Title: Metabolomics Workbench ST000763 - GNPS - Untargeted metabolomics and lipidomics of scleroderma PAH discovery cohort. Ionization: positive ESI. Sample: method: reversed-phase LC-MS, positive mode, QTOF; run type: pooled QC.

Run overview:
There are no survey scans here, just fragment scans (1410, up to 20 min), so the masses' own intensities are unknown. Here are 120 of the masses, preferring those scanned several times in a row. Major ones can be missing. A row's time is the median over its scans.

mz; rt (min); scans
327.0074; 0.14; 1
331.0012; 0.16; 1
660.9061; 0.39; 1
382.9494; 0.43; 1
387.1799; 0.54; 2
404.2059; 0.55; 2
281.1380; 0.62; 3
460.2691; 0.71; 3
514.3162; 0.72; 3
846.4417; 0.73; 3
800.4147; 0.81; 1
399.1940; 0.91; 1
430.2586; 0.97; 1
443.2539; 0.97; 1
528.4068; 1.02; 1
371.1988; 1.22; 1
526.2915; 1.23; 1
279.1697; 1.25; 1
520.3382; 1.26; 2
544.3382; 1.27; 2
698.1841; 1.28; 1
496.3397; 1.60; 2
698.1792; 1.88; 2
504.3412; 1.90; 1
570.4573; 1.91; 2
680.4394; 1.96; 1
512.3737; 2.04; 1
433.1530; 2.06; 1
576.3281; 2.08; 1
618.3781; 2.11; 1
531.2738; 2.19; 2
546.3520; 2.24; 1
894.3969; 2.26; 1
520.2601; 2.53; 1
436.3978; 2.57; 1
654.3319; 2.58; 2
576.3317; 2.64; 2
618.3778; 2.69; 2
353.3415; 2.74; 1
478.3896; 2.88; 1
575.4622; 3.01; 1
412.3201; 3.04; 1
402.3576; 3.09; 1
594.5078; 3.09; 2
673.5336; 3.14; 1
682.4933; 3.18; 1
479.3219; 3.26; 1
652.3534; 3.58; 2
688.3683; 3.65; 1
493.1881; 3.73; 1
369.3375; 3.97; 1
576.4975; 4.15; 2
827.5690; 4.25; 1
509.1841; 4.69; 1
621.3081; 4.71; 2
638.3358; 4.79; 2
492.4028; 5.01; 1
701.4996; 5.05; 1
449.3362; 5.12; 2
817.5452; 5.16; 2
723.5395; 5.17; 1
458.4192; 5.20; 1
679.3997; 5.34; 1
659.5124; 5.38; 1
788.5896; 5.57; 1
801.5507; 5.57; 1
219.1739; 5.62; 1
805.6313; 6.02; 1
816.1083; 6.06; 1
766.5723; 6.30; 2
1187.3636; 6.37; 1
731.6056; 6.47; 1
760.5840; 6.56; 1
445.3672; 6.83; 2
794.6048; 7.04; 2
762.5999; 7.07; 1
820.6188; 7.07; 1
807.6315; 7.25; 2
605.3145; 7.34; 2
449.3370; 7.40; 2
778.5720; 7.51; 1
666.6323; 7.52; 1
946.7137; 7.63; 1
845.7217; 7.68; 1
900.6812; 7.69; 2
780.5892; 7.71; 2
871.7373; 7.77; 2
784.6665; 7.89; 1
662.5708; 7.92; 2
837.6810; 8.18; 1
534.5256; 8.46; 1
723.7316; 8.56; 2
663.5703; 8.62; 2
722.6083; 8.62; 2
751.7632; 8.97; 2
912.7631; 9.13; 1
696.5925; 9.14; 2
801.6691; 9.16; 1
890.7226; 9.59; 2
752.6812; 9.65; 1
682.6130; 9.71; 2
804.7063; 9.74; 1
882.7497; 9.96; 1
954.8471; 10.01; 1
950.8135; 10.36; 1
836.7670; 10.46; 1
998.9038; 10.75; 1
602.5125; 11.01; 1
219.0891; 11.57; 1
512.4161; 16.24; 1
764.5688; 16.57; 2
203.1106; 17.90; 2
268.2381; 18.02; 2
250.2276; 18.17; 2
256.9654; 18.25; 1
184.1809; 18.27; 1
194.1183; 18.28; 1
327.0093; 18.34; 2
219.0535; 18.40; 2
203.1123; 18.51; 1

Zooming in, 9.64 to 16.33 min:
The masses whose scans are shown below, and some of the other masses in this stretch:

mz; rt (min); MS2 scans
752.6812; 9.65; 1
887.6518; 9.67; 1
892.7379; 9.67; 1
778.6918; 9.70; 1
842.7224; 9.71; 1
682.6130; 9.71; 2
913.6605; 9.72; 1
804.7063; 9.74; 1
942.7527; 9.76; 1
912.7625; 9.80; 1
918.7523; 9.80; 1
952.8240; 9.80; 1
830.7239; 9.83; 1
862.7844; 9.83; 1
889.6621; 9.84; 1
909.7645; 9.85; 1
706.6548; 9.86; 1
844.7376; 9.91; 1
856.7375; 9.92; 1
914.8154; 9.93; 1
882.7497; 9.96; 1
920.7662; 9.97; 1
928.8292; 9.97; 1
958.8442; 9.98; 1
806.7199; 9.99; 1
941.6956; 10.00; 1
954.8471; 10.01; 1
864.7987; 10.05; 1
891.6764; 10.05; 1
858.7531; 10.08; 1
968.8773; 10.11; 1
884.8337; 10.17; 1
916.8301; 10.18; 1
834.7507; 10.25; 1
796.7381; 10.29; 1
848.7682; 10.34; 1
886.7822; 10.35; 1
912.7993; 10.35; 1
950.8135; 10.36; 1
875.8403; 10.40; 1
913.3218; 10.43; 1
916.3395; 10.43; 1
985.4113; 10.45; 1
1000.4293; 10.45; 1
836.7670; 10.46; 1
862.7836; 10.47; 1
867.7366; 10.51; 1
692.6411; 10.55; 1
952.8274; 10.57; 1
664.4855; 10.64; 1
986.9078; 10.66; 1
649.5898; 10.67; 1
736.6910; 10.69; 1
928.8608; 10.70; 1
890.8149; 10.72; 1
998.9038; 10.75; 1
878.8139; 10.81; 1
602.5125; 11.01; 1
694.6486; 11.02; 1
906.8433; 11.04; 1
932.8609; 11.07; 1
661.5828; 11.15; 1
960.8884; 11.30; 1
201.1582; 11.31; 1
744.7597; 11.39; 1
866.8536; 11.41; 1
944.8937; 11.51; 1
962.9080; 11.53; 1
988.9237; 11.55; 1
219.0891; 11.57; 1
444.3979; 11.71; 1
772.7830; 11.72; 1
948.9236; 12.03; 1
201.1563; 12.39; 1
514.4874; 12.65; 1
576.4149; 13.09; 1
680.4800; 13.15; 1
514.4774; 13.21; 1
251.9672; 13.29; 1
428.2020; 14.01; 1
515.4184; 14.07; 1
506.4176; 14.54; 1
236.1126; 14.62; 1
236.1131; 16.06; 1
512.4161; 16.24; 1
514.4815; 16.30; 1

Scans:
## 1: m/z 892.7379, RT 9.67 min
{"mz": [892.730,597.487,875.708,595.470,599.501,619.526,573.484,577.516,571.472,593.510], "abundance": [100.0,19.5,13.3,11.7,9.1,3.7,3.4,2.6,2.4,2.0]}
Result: triacylglycerol; TG 54:8; C57H94O6; [M+NH4]+.
Annotated peaks: 571.472 C37H63O4+; 595.470 C39H63O4+; 597.487 C39H65O4+; 599.501 C39H67O4+; 875.708 C57H95O6+ (NH3 lost); 892.730 C57H98NO6+ (precursor)

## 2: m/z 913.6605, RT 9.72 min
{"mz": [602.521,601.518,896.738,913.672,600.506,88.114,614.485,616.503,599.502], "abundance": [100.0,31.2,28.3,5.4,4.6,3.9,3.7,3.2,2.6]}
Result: Comes out with scan 1, and together they fit one molecule, C57H94O6, as [M+NH4]+ there and [M+K]+ here. So this ion is probably C57H94KO6+.
Annotated peaks: 601.518 C39H69O4+; 602.521 C41H71K+•; 913.672 C57H94KO6+ (precursor)

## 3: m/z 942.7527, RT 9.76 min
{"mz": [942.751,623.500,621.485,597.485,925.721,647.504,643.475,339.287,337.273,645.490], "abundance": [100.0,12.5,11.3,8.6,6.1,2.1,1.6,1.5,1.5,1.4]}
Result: Ion formula C61H100NO6+; adduct and structure open. (p = 1.00).
Annotated peaks: 337.273 C21H37O3+; 597.485 C39H65O4+; 621.485 C41H65O4+; 643.475 C43H63O4+; 645.490 C43H65O4+; 647.504 C43H67O4+; 942.751 C61H100NO6+ (precursor)

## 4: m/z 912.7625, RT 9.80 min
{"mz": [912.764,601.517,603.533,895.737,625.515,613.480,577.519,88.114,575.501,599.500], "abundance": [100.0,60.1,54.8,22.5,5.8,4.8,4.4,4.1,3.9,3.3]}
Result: Best ion formula, uncertain: C57H102NO7+.
Annotated peaks: 575.501 C37H67O4+; 577.519 C37H69O4+; 601.517 C39H69O4+; 603.533 C39H71O4+; 613.480 C39H65O5+; 895.737 C57H99O7+ (NH3 lost); 912.764 C57H102NO7+ (precursor)

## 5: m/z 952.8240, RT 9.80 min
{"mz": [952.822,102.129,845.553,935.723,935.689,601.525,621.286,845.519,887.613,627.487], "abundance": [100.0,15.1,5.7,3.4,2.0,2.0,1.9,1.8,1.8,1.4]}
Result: By mass alone: 102.129 C6H16N+.

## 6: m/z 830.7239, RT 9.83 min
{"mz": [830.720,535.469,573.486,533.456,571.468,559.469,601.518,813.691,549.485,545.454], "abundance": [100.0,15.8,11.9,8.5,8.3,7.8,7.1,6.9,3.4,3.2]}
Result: Ion formula C52H96NO6+; adduct and structure open. (p = 0.99). Likely class: Glycerolipids.
Annotated peaks: 533.456 C34H61O4+; 545.454 C35H61O4+; 573.486 C37H65O4+; 601.518 C39H69O4+; 830.720 C52H96NO6+ (precursor)

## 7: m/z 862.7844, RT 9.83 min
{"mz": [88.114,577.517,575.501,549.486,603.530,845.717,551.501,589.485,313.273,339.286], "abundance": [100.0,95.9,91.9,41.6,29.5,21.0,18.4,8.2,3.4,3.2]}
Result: Ion formula C54H104NO6+; adduct and structure open. (p = 0.98). Likely class: Glycerolipids.
Annotated peaks: 549.486 C35H65O4+; 551.501 C35H67O4+; 575.501 C37H67O4+; 577.517 C37H69O4+

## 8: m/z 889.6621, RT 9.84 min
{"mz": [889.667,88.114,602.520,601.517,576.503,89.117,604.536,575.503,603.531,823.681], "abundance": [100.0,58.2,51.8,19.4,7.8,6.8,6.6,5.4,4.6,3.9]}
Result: Best ion formula, uncertain: C55H94KO6+. This ion alone may not settle the call. (p = 0.80).
Annotated peaks: 575.503 C37H67O4+; 576.503 C39H69K+•; 601.517 C39H69O4+; 602.520 C41H71K+•; 603.531 C41H72K+; 604.536 C41H73K+•; 823.681 C53H91O6+ (C2H3K lost); 889.667 C55H94KO6+ (precursor)

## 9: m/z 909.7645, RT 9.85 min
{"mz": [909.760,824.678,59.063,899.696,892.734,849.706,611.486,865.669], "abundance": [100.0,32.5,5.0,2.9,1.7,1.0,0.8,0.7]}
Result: Best ion formula, uncertain: C57H101N2O6+. This ion alone may not settle the call. (p = 0.52).
Annotated peaks: 824.678 C52H90NO6+ (C5H11N lost); 909.760 C57H101N2O6+ (precursor)

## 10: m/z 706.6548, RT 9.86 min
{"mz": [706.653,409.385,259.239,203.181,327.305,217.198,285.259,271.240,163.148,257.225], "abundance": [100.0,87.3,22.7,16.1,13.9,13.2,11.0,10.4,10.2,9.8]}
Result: Likely formula C48H80O2 ([M+NH4]+, ion C48H84NO2+). (p = 0.82).
Annotated peaks: 163.148 C12H19+; 203.181 C15H23+; 285.259 C21H33+; 327.305 C24H39+; 409.385 C30H49+; 706.653 C48H84NO2+ (precursor)

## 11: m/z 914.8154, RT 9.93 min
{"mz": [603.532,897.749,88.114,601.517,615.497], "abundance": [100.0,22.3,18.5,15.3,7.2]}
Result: Best ion formula, uncertain: C58H108NO6+. A better scan would help confirm this.

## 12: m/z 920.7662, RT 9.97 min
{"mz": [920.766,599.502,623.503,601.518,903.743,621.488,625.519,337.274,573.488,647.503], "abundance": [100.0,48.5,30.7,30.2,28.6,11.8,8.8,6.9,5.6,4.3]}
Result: Level 3: TG 56:8 | C59H98O6 | [M+NH4]+.
Annotated peaks: 337.274 C21H37O3+; 573.488 C37H65O4+; 599.502 C39H67O4+; 601.518 C39H69O4+; 621.488 C41H65O4+; 623.503 C41H67O4+; 625.519 C41H69O4+; 647.503 C43H67O4+; 903.743 C59H99O6+ (NH3 lost); 920.766 C59H102NO6+ (precursor)

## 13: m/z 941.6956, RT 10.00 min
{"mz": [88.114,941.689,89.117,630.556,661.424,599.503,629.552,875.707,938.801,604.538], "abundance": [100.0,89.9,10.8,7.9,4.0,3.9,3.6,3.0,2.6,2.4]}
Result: Comes out with scan 12, and the two masses fit one molecule, C59H98O6, as [M+NH4]+ there and [M+K]+ here. So this ion is probably C59H98KO6+.

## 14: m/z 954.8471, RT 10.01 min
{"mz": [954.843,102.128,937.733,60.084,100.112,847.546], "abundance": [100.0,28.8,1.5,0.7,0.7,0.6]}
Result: Best ion formula, uncertain: C61H112NO6+. (p = 0.55)

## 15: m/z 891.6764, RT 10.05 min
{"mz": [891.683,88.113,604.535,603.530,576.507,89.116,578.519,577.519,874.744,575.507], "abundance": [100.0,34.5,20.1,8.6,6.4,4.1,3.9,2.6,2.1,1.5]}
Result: Best ion formula, uncertain: C55H96KO6+. This ion alone may not settle the call. (p = 0.62).
Annotated peaks: 575.507 C37H67O4+; 576.507 C39H69K+•; 577.519 C37H69O4+; 578.519 C39H71K+•; 603.530 C41H72K+; 604.535 C41H73K+•; 891.683 C55H96KO6+ (precursor)

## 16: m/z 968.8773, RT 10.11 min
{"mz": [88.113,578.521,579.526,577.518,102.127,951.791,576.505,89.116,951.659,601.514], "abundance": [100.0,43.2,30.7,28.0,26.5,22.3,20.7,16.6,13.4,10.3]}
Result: By mass alone: 102.127 C6H16N+, 88.113 C5H14N+.

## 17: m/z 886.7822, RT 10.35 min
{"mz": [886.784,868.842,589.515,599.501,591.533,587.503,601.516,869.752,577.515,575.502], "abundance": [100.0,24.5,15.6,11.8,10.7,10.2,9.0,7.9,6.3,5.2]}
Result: Ion formula C56H104NO6+; adduct and structure open.

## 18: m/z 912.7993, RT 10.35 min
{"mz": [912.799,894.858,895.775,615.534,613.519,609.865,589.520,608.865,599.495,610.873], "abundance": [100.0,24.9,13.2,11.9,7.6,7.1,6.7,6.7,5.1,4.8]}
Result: Best ion formula, uncertain: C58H106NO6+.

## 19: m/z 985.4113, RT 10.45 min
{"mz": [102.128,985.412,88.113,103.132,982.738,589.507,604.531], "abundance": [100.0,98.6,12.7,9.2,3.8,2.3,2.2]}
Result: By mass alone: 102.128 C6H16N+, 88.113 C5H14N+.

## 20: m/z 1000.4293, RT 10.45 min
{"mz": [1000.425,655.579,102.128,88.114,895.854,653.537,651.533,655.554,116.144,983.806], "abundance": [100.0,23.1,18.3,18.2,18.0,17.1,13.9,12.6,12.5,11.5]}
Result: By mass alone: 116.144 C7H18N+, 102.128 C6H16N+.

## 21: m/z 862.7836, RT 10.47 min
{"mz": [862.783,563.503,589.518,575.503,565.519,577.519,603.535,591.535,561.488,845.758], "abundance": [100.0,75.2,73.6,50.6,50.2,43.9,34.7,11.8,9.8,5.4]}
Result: triacylglycerol; TG 51:2; C54H100O6; [M+NH4]+. Only the total of carbons and double bonds is known.
Annotated peaks: 561.488 C36H65O4+; 563.503 C36H67O4+; 565.519 C36H69O4+; 575.503 C37H67O4+; 577.519 C37H69O4+; 589.518 C38H69O4+; 591.535 C38H71O4+; 603.535 C39H71O4+; 845.758 C54H101O6+ (NH3 lost); 862.783 C54H104NO6+ (precursor)

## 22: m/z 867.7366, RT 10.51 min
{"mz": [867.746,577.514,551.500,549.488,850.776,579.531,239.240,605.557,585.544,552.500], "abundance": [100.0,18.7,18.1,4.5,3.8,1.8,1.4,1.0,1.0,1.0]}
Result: Elutes with scan 21, and together they fit one molecule, C54H100O6, as [M+NH4]+ there and [M+Na]+ here. From this scan alone: Best ion formula, uncertain: C56H99O6+. A better scan would help confirm this.

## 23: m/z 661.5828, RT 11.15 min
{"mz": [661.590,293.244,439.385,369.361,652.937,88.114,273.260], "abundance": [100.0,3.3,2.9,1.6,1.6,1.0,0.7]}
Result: Best ion formula, uncertain: C44H78NaO2+. This ion alone may not settle the call.

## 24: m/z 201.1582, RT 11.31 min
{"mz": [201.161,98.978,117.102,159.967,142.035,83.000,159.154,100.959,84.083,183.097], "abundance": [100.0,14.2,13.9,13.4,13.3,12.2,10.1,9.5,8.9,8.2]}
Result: By mass alone: 117.102 C5H13N2O+.

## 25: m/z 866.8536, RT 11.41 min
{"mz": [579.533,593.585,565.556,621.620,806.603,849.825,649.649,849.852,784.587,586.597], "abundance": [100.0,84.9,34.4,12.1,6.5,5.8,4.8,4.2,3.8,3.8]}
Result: Best ion formula, uncertain: C55H112NO5+. (p = 0.77). Likely class: Glycerolipids. A better scan would help confirm this.
Annotated peaks: 565.556 C37H73O3+; 593.585 C39H77O3+; 621.620 C41H81O3+; 649.649 C43H85O3+; 849.825 C55H109O5+ (NH3 lost)

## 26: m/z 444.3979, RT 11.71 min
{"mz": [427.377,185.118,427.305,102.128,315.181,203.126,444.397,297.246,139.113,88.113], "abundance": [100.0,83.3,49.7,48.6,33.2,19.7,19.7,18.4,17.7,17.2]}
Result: By mass alone: 139.113 C9H15O+, 102.128 C6H16N+, 88.113 C5H14N+.

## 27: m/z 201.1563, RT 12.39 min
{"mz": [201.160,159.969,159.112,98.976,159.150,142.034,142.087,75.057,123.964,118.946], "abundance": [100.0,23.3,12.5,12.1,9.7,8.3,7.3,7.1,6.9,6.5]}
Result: Unknown.

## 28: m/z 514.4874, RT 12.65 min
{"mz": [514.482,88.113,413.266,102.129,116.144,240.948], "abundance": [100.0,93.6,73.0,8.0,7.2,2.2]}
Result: By mass alone: 116.144 C7H18N+, 88.113 C5H14N+.

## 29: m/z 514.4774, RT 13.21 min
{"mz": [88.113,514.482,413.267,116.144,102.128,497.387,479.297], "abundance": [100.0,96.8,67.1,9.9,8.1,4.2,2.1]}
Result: By mass alone: 116.144 C7H18N+, 102.128 C6H16N+, 88.113 C5H14N+.

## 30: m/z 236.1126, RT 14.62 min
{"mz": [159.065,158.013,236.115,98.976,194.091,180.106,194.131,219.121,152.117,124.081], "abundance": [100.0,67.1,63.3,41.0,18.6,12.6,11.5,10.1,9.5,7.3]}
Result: Best ion formula, uncertain: C9H18NO6+. The call may need more than this one scan.

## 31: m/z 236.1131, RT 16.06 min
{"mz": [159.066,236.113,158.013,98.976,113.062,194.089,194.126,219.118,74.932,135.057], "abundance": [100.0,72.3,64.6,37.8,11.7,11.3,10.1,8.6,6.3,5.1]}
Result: Best ion formula, uncertain: C9H18NO6+. The call may need more than this one scan.

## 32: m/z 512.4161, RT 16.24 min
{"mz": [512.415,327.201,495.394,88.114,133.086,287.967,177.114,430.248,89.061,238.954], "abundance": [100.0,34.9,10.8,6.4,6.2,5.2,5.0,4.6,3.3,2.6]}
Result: Best ion formula, uncertain: C26H58NO8+. The call may need more than this one scan. (p = 0.63).
Chance of each structure for C26H54O8 [M+NH4]+: Dodecylheptaglycol, CCCCCCCCCCCCOCCOCCOCCOCCOCCOCCOCCO, p=0.33; not listed, p=0.67
Annotated peaks: 133.086 C6H13O3+; 177.114 C11H15NO+•; 327.201 C14H31O8+; 512.415 C26H58NO8+ (precursor)

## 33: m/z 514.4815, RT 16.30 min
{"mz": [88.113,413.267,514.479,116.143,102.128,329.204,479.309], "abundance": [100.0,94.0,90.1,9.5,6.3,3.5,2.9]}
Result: By mass alone: 116.143 C7H18N+, 102.128 C6H16N+, 88.113 C5H14N+.

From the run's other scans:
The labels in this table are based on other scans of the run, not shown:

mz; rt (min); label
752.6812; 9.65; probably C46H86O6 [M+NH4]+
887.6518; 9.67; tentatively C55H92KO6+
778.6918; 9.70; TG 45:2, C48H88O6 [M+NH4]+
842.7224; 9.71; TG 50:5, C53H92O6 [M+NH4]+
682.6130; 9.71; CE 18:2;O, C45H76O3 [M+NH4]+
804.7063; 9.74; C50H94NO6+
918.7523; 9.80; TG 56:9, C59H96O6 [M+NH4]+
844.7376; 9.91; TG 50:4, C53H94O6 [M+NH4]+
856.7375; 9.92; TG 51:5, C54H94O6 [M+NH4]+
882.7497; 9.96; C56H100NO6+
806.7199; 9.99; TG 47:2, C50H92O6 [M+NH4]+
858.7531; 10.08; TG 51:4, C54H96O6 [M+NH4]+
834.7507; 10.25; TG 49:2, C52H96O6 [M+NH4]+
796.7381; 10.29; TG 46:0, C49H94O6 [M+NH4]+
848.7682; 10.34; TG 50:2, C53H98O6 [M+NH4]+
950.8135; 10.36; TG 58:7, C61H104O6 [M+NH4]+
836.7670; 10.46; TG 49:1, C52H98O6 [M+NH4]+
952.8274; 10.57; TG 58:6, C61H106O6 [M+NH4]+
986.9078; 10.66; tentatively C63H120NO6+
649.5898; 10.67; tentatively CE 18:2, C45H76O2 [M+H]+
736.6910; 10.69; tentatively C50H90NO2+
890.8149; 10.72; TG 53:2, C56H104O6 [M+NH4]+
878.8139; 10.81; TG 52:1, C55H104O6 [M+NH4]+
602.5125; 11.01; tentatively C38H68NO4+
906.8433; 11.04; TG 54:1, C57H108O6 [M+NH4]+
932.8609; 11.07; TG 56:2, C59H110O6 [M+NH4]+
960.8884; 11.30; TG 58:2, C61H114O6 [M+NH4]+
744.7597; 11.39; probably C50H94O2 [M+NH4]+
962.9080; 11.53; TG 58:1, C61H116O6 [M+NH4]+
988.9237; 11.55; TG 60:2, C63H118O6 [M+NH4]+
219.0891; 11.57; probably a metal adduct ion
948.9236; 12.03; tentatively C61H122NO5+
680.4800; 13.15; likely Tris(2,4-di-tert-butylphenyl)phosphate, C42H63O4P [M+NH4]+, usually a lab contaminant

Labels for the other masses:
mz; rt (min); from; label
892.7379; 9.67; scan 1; TG 54:8, C57H94O6 [M+NH4]+
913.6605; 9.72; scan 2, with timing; probably [M+K]+ of the molecule that gives 892.7379 (TG 54:8)
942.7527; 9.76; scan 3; C61H100NO6+
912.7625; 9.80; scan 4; tentatively C57H102NO7+
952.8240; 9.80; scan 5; no label
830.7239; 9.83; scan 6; C52H96NO6+
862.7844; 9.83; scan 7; C54H104NO6+
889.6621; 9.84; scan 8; tentatively C55H94KO6+
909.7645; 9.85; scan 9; tentatively C57H101N2O6+
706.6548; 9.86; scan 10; probably C48H80O2 [M+NH4]+
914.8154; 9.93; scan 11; tentatively C58H108NO6+
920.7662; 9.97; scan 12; TG 56:8, C59H98O6 [M+NH4]+
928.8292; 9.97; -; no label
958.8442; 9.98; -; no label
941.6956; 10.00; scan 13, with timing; probably [M+K]+ of the molecule that gives 920.7662 (TG 56:8)
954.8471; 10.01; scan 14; tentatively C61H112NO6+
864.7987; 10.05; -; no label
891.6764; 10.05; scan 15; tentatively C55H96KO6+
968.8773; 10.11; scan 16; no label
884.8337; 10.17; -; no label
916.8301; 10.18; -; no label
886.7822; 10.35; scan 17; probably C56H104NO6+
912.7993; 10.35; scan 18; tentatively C58H106NO6+
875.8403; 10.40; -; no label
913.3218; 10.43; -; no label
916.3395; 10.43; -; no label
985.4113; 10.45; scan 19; no label
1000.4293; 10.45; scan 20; no label
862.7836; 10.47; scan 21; TG 51:2, C54H100O6 [M+NH4]+
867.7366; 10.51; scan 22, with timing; tentatively C56H99O6+, though it may just be [M+Na]+ of the molecule that gives 862.7836 (TG 51:2)
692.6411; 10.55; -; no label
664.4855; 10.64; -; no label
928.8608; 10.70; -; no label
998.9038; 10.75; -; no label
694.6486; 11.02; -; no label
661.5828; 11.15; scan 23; tentatively C44H78NaO2+
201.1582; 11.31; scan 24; no label
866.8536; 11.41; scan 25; tentatively C55H112NO5+
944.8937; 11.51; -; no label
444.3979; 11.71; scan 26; no label
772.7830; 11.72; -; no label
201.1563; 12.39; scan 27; no label
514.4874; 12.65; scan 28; no label
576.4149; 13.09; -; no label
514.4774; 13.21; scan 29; no label
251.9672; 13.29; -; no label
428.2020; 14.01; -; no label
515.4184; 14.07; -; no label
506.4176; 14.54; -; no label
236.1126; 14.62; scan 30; tentatively C9H18NO6+
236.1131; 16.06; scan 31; tentatively C9H18NO6+
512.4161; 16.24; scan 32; tentatively C26H58NO8+
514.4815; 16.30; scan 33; no label

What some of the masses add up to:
- At 9.67 min, 2 masses probably come from one molecule, TG 54:8 (C57H94O6): 892.7379 [M+NH4]+ and 913.6605 [M+K]+.
- At 9.97 min, 2 masses probably come from one molecule, TG 56:8 (C59H98O6): 920.7662 [M+NH4]+ and 941.6956 [M+K]+.